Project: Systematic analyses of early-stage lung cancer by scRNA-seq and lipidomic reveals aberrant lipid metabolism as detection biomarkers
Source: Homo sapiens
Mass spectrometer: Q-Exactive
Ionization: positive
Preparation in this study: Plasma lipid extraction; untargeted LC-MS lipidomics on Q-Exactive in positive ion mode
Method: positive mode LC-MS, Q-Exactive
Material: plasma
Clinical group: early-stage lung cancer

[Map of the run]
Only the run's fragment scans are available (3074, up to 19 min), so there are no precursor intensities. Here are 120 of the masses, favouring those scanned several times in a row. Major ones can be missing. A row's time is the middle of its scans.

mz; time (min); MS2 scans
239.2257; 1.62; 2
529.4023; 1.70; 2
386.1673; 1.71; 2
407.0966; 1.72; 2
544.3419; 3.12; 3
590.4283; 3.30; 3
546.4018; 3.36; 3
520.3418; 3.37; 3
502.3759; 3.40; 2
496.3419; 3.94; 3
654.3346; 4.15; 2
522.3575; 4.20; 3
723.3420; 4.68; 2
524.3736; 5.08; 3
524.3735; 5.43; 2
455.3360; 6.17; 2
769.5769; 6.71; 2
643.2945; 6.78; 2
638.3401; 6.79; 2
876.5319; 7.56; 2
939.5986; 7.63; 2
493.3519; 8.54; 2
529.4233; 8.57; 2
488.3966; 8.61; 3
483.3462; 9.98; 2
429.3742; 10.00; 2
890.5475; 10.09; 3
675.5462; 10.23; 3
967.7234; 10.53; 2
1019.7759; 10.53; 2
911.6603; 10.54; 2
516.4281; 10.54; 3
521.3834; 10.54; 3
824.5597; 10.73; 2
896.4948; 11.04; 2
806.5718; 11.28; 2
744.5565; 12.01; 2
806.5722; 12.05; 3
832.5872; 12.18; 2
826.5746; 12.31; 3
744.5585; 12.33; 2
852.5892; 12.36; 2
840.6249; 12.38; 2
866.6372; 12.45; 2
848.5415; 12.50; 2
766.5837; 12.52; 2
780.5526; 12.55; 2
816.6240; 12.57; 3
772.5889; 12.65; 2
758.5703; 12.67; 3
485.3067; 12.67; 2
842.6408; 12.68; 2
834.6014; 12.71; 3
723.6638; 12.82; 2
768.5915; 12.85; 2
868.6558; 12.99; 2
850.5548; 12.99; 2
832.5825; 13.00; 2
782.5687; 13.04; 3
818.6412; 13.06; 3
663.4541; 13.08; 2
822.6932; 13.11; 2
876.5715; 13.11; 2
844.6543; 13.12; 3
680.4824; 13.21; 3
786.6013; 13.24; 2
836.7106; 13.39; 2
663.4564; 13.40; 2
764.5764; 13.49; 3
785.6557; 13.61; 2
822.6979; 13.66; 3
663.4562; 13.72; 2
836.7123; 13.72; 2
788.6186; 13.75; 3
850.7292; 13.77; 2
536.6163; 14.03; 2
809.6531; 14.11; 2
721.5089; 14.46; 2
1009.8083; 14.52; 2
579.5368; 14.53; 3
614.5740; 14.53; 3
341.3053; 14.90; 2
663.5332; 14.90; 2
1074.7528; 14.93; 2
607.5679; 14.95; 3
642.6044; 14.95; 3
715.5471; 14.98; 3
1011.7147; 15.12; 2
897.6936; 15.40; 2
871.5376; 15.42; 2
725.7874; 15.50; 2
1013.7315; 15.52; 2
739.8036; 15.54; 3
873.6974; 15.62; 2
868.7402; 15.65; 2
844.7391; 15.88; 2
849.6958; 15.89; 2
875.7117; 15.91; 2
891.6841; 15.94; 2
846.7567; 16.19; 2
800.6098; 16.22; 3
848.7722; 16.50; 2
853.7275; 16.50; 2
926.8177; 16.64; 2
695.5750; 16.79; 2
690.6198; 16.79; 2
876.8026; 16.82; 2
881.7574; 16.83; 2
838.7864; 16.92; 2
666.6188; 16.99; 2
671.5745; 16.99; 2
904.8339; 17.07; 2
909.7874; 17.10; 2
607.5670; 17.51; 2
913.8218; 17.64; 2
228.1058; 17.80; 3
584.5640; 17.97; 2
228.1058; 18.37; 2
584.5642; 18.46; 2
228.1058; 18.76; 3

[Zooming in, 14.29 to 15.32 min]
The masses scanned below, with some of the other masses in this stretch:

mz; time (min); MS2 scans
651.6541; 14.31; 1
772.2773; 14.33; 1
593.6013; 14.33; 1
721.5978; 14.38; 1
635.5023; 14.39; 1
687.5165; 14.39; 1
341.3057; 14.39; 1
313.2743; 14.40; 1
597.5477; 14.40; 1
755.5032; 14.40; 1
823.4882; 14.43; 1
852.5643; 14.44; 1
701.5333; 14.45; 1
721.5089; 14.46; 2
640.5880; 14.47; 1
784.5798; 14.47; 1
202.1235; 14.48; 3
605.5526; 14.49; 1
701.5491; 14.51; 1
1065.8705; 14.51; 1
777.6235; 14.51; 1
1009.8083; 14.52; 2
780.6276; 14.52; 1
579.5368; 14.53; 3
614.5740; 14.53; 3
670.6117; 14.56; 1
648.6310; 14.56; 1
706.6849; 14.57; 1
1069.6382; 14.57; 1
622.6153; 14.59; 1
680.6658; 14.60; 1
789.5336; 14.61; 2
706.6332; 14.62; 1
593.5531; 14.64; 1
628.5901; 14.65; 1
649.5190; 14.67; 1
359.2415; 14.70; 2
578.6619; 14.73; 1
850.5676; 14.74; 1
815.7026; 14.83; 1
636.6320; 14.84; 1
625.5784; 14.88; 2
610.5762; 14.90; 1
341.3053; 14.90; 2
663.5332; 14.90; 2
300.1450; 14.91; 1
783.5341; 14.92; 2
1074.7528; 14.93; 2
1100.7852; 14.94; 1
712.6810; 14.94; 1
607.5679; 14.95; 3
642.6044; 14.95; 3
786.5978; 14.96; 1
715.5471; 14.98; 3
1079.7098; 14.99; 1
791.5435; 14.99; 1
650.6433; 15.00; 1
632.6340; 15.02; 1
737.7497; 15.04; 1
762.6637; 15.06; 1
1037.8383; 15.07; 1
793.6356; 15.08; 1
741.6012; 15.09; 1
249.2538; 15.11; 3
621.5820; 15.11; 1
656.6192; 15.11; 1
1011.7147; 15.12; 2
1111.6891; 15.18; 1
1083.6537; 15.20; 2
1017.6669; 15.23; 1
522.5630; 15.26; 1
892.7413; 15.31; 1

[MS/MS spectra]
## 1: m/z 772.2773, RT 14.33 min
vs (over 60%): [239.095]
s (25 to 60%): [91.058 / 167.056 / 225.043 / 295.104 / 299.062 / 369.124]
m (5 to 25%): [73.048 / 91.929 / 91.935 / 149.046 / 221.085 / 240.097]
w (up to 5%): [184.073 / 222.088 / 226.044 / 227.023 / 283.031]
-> Reads as siloxane background ion.

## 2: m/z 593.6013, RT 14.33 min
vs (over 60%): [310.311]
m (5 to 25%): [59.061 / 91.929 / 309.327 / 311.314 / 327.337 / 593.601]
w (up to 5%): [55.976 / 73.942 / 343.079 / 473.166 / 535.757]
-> [M+H]+ of C38H76N2O2; probably CCCCCCCCCCCCCCCCCC(=O)NCCNC(=O)CCCCCCCCCCCCCCCCC or a near isomer. Class: Fatty Acyls.
Fragment ions:
59.061 C2H7N2+
309.327 C20H41N2+
310.311 C20H40NO+
327.337 C20H43N2O+
593.601 C38H77N2O2+ precursor

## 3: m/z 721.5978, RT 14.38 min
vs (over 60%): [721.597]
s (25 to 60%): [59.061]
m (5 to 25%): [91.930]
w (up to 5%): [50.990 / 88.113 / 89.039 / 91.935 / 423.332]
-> Ion formula C42H82NaO7+; adduct and structure open. Another ion of the same compound would help confirm this.

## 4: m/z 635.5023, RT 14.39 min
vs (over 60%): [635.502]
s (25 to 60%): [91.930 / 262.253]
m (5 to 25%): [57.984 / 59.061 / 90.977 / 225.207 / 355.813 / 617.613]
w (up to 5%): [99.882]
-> Tentative composition C37H72KO5+. Another ion of the same compound would help confirm this.

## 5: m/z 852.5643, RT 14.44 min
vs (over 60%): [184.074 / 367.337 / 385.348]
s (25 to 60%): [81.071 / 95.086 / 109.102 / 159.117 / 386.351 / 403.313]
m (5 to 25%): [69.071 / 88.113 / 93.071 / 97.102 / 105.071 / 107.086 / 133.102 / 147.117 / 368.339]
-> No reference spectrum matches. Formula: undetermined. By mass alone: 159.117 C12H15+, 147.117 C11H15+, 133.102 C10H13+, 109.102 C8H13+, 107.086 C8H11+, 105.071 C8H9+, 97.102 C7H13+, 95.086 C7H11+, 93.071 C7H9+, 88.113 C5H14N+, 81.071 C6H9+, 69.071 C5H9+.

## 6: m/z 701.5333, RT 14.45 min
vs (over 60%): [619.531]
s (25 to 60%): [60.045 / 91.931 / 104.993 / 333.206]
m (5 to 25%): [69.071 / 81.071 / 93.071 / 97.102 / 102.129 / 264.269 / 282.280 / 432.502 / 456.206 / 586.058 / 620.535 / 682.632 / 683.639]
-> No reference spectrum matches. Formula: undetermined. By mass alone: 102.129 C6H16N+, 97.102 C7H13+, 93.071 C7H9+, 81.071 C6H9+, 69.071 C5H9+, 60.045 C2H6NO+.

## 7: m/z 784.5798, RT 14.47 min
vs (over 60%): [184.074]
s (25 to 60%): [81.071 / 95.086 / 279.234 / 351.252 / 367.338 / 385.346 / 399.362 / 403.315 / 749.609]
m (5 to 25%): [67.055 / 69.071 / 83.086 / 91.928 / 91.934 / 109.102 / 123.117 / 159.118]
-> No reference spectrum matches. Formula: undetermined. By mass alone: 159.118 C12H15+, 123.117 C9H15+, 109.102 C8H13+, 95.086 C7H11+, 83.086 C6H11+, 81.071 C6H9+, 69.071 C5H9+, 67.055 C5H7+.

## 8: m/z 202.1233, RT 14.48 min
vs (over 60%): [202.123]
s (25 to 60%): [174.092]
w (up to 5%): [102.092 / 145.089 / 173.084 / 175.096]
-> Tentatively 6-ethoxy-2,4-dimethylquinoline, CCOc1ccc2nc(C)cc(C)c2c1 (C13H15NO, [M+H]+). Class: Quinolines and derivatives.
Candidates for C13H15NO [M+H]+, with the chance of each:
0.67 6-ethoxy-2,4-dimethylquinoline, CCOc1ccc2nc(C)cc(C)c2c1
0.33 something else
Fragment ions:
174.092 C11H12NO+
202.123 C13H16NO+ precursor

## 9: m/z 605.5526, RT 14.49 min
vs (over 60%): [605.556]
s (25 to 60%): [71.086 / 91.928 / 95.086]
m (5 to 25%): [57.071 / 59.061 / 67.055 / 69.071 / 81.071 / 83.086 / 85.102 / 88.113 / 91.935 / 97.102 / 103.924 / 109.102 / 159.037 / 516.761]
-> Tentative composition C39H73O4+. Class: Glycerolipids.
Fragment ions:
57.071 C4H9+
67.055 C5H7+
69.071 C5H9+
71.086 C5H11+
81.071 C6H9+
83.086 C6H11+
85.102 C6H13+
95.086 C7H11+
97.102 C7H13+
109.102 C8H13+
605.556 C39H73O4+ precursor

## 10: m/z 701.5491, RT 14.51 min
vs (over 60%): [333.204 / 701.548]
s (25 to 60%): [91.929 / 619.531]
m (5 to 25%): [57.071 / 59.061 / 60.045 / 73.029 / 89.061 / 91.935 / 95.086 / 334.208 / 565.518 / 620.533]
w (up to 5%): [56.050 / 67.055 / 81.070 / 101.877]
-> Tentative composition C45H74NaO4+. Another ion of the same compound would help confirm this.

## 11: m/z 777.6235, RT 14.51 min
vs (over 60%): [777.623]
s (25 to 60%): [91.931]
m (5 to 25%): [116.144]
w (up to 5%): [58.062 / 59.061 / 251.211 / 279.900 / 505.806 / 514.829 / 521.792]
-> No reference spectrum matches. Formula: undetermined. By mass alone: 116.144 C7H18N+, 59.061 C2H7N2+.

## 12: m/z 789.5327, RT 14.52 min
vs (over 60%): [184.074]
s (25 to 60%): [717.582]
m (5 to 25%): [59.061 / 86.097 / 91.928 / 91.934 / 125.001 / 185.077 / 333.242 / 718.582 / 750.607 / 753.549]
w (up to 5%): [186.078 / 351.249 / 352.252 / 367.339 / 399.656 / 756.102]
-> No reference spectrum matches. Formula: undetermined. By mass alone: 86.097 C5H12N+, 59.061 C2H7N2+.

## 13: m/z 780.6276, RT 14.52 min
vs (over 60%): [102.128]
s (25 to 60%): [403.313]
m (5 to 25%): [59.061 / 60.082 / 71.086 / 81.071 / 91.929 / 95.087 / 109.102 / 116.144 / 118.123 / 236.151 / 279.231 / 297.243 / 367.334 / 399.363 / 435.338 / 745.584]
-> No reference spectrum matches. Formula: undetermined. By mass alone: 118.123 C6H16NO+, 116.144 C7H18N+, 109.102 C8H13+, 102.128 C6H16N+, 95.087 C7H11+, 81.071 C6H9+, 71.086 C5H11+, 60.082 C3H10N+, 59.061 C2H7N2+.

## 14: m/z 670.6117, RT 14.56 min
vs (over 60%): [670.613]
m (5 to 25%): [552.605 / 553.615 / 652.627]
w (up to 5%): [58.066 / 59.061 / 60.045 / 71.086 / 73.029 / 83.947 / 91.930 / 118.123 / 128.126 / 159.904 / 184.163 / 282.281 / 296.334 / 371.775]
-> Ion formula C42H81NNaO3+; adduct and structure open. Another ion of the same compound would help confirm this.

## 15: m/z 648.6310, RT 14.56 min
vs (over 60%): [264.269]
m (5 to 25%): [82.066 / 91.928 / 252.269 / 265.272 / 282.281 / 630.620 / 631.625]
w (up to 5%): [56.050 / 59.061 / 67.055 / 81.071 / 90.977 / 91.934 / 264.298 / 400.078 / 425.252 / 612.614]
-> [M+H]+ of Cer 18:1;O2/24:1, C42H81NO3 (rule-based lipid annotation).
Fragment ions:
82.066 C5H8N+
252.269 C17H34N+
264.269 C18H34N+
282.281 C18H36NO+
630.620 C42H80NO2+

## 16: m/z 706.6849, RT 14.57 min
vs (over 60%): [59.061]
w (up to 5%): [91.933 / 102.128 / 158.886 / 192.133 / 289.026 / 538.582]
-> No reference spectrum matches. Candidate ion formulas, none certain: C44H88N3O3+, score 0.35. By mass alone: 59.061 C2H7N2+.

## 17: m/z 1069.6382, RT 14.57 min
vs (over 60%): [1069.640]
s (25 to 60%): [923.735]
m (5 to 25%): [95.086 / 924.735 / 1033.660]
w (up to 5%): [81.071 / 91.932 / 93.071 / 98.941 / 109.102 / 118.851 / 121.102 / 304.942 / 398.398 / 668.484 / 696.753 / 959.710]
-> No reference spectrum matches. Formula: undetermined. Mass differences fit HCl to 1033.660. By mass alone: 121.102 C9H13+, 109.102 C8H13+, 95.086 C7H11+, 93.071 C7H9+, 81.071 C6H9+.

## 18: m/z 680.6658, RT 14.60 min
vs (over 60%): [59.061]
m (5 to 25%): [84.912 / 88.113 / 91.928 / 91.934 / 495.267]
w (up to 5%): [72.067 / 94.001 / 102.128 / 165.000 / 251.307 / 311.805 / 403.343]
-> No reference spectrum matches. Candidate ion formulas, none certain: C42H86N3O3+, score 0.08. By mass alone: 88.113 C5H14N+, 59.061 C2H7N2+.

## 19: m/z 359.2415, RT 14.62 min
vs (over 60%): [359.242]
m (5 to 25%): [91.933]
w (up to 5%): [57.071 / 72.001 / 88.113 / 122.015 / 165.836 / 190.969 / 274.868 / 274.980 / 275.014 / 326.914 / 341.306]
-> Ion formula C17H36NaO6+; adduct and structure open. Another ion of the same compound would help confirm this.

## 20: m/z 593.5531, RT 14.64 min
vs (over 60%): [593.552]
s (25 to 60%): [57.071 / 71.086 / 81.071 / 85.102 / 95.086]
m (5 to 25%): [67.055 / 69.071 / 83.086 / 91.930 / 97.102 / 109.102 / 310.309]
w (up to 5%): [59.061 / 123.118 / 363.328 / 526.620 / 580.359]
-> Tentative composition C38H73O4+.
Fragment ions:
57.071 C4H9+
67.055 C5H7+
69.071 C5H9+
71.086 C5H11+
81.071 C6H9+
83.086 C6H11+
85.102 C6H13+
95.086 C7H11+
97.102 C7H13+
109.102 C8H13+
123.118 C9H15+
363.328 C24H43O2+
593.552 C38H73O4+ precursor

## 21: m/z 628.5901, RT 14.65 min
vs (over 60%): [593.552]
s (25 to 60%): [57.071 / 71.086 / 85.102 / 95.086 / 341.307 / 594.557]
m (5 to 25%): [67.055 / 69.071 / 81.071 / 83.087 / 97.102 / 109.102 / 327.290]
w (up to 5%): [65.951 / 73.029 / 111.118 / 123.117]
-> The fragments point to diacylglycerol: DG 17:0_18:0, C38H74O5, [M+NH4]+.
Fragment ions:
57.071 C4H9+
67.055 C5H7+
69.071 C5H9+
71.086 C5H11+
73.029 C3H5O2+
81.071 C6H9+
83.087 C6H11+
85.102 C6H13+
95.086 C7H11+
97.102 C7H13+
109.102 C8H13+
327.290 C20H39O3+
341.307 C21H41O3+
593.552 C38H73O4+

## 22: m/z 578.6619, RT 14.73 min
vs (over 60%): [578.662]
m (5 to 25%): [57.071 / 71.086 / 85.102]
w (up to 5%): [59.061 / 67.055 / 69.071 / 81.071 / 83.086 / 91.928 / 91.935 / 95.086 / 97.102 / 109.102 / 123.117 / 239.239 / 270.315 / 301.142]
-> Ion formula C40H84N+; adduct and structure open. Class: Organonitrogen compounds.
Fragment ions:
57.071 C4H9+
69.071 C5H9+
71.086 C5H11+
83.086 C6H11+
85.102 C6H13+
97.102 C7H13+
578.662 C40H84N+ precursor

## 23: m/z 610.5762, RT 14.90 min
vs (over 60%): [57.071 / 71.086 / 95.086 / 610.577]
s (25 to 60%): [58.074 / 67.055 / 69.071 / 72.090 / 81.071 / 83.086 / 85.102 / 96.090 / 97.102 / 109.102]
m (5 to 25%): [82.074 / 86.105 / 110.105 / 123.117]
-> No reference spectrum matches. Candidate ion formulas, none certain: C38H76NO4+, score 0.37. By mass alone: 123.117 C9H15+, 109.102 C8H13+, 97.102 C7H13+, 95.086 C7H11+, 85.102 C6H13+, 83.086 C6H11+, 81.071 C6H9+, 71.086 C5H11+, 69.071 C5H9+, 67.055 C5H7+, 57.071 C4H9+.

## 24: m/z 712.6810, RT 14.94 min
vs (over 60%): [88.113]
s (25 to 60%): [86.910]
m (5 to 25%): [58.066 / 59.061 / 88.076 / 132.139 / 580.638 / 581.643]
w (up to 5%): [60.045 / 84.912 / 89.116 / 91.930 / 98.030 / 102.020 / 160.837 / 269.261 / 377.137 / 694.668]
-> Tentative composition C44H90NO5+. This scan alone may not settle the call.

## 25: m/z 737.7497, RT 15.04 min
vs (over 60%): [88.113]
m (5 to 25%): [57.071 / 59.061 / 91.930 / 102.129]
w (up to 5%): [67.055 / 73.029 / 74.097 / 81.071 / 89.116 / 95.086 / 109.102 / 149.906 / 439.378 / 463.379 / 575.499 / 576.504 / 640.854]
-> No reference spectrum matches. Candidate ion formulas, none certain: C47H97N2O3+, score 0.47. By mass alone: 102.129 C6H16N+, 88.113 C5H14N+, 59.061 C2H7N2+, 57.071 C4H9+.

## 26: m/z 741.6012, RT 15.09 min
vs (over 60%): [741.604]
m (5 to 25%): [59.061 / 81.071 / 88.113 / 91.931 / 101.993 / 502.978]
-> Ion formula C45H82NaO6+; adduct and structure open. This scan alone may not settle the call.

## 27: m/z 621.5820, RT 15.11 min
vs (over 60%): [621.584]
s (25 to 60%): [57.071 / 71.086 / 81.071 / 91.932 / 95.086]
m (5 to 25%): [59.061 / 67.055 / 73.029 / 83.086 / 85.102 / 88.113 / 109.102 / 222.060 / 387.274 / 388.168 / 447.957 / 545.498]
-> Tentative composition C40H77O4+.
Fragment ions:
57.071 C4H9+
67.055 C5H7+
71.086 C5H11+
73.029 C3H5O2+
81.071 C6H9+
83.086 C6H11+
85.102 C6H13+
95.086 C7H11+
109.102 C8H13+
621.584 C40H77O4+ precursor

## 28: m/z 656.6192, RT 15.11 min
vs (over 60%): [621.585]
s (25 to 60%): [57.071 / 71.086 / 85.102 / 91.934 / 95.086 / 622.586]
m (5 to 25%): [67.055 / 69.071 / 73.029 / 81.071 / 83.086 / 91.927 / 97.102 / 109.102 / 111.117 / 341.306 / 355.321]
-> diacylglycerol; DG 18:0_19:0; C40H78O5; [M+NH4]+.
Fragment ions:
57.071 C4H9+
67.055 C5H7+
69.071 C5H9+
71.086 C5H11+
73.029 C3H5O2+
81.071 C6H9+
83.086 C6H11+
85.102 C6H13+
95.086 C7H11+
97.102 C7H13+
109.102 C8H13+
111.117 C8H15+
341.306 C21H41O3+
355.321 C22H43O3+
621.585 C40H77O4+

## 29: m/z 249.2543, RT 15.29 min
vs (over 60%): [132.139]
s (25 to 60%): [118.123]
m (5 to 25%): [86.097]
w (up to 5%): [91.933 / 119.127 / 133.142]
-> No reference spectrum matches. Formula: undetermined. By mass alone: 132.139 C7H18NO+, 118.123 C6H16NO+.

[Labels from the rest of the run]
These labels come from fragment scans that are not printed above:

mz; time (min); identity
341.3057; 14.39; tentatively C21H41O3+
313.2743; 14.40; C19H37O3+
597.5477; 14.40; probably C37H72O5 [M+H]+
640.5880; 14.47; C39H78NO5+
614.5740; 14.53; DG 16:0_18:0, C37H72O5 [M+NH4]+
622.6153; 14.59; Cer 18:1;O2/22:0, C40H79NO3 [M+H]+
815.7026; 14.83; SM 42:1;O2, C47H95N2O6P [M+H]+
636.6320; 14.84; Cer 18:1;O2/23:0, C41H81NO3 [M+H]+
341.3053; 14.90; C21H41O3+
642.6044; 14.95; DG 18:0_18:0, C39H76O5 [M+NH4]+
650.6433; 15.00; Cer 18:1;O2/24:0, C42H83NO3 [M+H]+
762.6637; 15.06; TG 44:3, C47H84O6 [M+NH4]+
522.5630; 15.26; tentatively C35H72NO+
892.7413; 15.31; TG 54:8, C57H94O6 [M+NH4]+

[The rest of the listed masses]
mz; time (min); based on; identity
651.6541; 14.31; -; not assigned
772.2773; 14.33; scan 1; probably a siloxane background ion
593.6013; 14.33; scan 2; likely CCCCCCCCCCCCCCCCCC(=O)NCCNC(=O)CCCCCCCCCCCCCCCCC or an isomer, C38H76N2O2 [M+H]+, usually a lab contaminant
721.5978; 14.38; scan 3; probably C42H82NaO7+
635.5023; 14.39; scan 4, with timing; probably [M+K]+ of the molecule that gives 597.5477 (C37H72O5)
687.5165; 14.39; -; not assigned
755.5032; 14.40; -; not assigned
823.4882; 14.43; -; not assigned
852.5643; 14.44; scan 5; not assigned
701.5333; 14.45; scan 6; not assigned
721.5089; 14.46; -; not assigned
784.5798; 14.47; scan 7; not assigned
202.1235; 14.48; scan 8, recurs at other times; tentatively 6-ethoxy-2,4-dimethylquinoline, C13H15NO [M+H]+ (perhaps background, or a peak's tail)
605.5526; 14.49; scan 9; tentatively C39H73O4+
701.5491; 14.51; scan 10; tentatively C45H74NaO4+
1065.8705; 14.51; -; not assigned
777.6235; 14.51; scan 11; not assigned
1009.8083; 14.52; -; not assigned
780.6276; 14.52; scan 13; not assigned
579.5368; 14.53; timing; probably [M+H-H2O]+ of the molecule that gives 614.5740 (DG 16:0_18:0)
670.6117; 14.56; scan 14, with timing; probably [M+Na]+ of the molecule that gives 648.6310 (Cer 18:1;O2/24:1)
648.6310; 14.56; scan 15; Cer 18:1;O2/24:1, C42H81NO3 [M+H]+
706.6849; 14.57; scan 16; not assigned
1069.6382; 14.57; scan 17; not assigned
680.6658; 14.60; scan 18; not assigned
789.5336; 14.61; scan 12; not assigned
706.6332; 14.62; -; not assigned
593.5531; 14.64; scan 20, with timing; probably [M+H-H2O]+ of the molecule that gives 628.5901 (DG 17:0_18:0)
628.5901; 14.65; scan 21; DG 17:0_18:0, C38H74O5 [M+NH4]+
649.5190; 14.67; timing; probably [M+K]+ of the molecule that gives 628.5901 (DG 17:0_18:0)
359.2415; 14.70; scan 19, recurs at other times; probably C17H36NaO6+ (perhaps background, or a peak's tail)
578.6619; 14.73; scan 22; C40H84N+
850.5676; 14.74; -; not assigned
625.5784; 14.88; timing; probably [M+H]+ of the molecule that gives 642.6044 (DG 18:0_18:0)
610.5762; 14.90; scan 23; not assigned
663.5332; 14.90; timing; probably [M+K]+ of the molecule that gives 642.6044 (DG 18:0_18:0)
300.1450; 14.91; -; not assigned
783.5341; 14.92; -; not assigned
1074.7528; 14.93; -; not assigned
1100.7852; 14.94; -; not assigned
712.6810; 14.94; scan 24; tentatively C44H90NO5+
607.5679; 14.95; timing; probably [M+H-H2O]+ of the molecule that gives 642.6044 (DG 18:0_18:0)
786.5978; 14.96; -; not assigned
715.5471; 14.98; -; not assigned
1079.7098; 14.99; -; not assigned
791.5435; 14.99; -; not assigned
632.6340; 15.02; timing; probably [M+H-H2O]+ of the molecule that gives 650.6433 (Cer 18:1;O2/24:0)
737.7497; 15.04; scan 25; not assigned
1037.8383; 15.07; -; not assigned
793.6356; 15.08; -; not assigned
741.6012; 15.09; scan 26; probably C45H82NaO6+
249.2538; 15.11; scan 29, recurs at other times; not assigned (perhaps background, or a peak's tail)
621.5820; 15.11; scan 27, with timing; probably [M+H-H2O]+ of the molecule that gives 656.6192 (DG 18:0_19:0)
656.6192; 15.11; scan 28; DG 18:0_19:0, C40H78O5 [M+NH4]+
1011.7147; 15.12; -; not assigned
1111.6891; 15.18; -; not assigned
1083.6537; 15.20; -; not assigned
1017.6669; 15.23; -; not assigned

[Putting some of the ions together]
- At 14.40 min, 2 masses probably come from one molecule, C37H72O5: 597.5477 [M+H]+ and 635.5023 [M+K]+.
- At 14.53 min, 2 masses probably come from one molecule, DG 16:0_18:0 (C37H72O5): 614.5740 [M+NH4]+ and 579.5368 [M+H-H2O]+.
- At 14.56 min, 2 masses probably come from one molecule, Cer 18:1;O2/24:1 (C42H81NO3): 648.6310 [M+H]+ and 670.6117 [M+Na]+.
- At 14.65 min, 3 masses probably come from one molecule, DG 17:0_18:0 (C38H74O5): 628.5901 [M+NH4]+, 649.5190 [M+K]+ and 593.5531 [M+H-H2O]+.
- At 14.95 min, 4 masses probably come from one molecule, DG 18:0_18:0 (C39H76O5): 642.6044 [M+NH4]+, 625.5784 [M+H]+, 663.5332 [M+K]+ and 607.5679 [M+H-H2O]+.
- At 15.00 min, 2 masses probably come from one molecule, Cer 18:1;O2/24:0 (C42H83NO3): 650.6433 [M+H]+ and 632.6340 [M+H-H2O]+.
- At 15.11 min, 2 masses probably come from one molecule, DG 18:0_19:0 (C40H78O5): 656.6192 [M+NH4]+ and 621.5820 [M+H-H2O]+.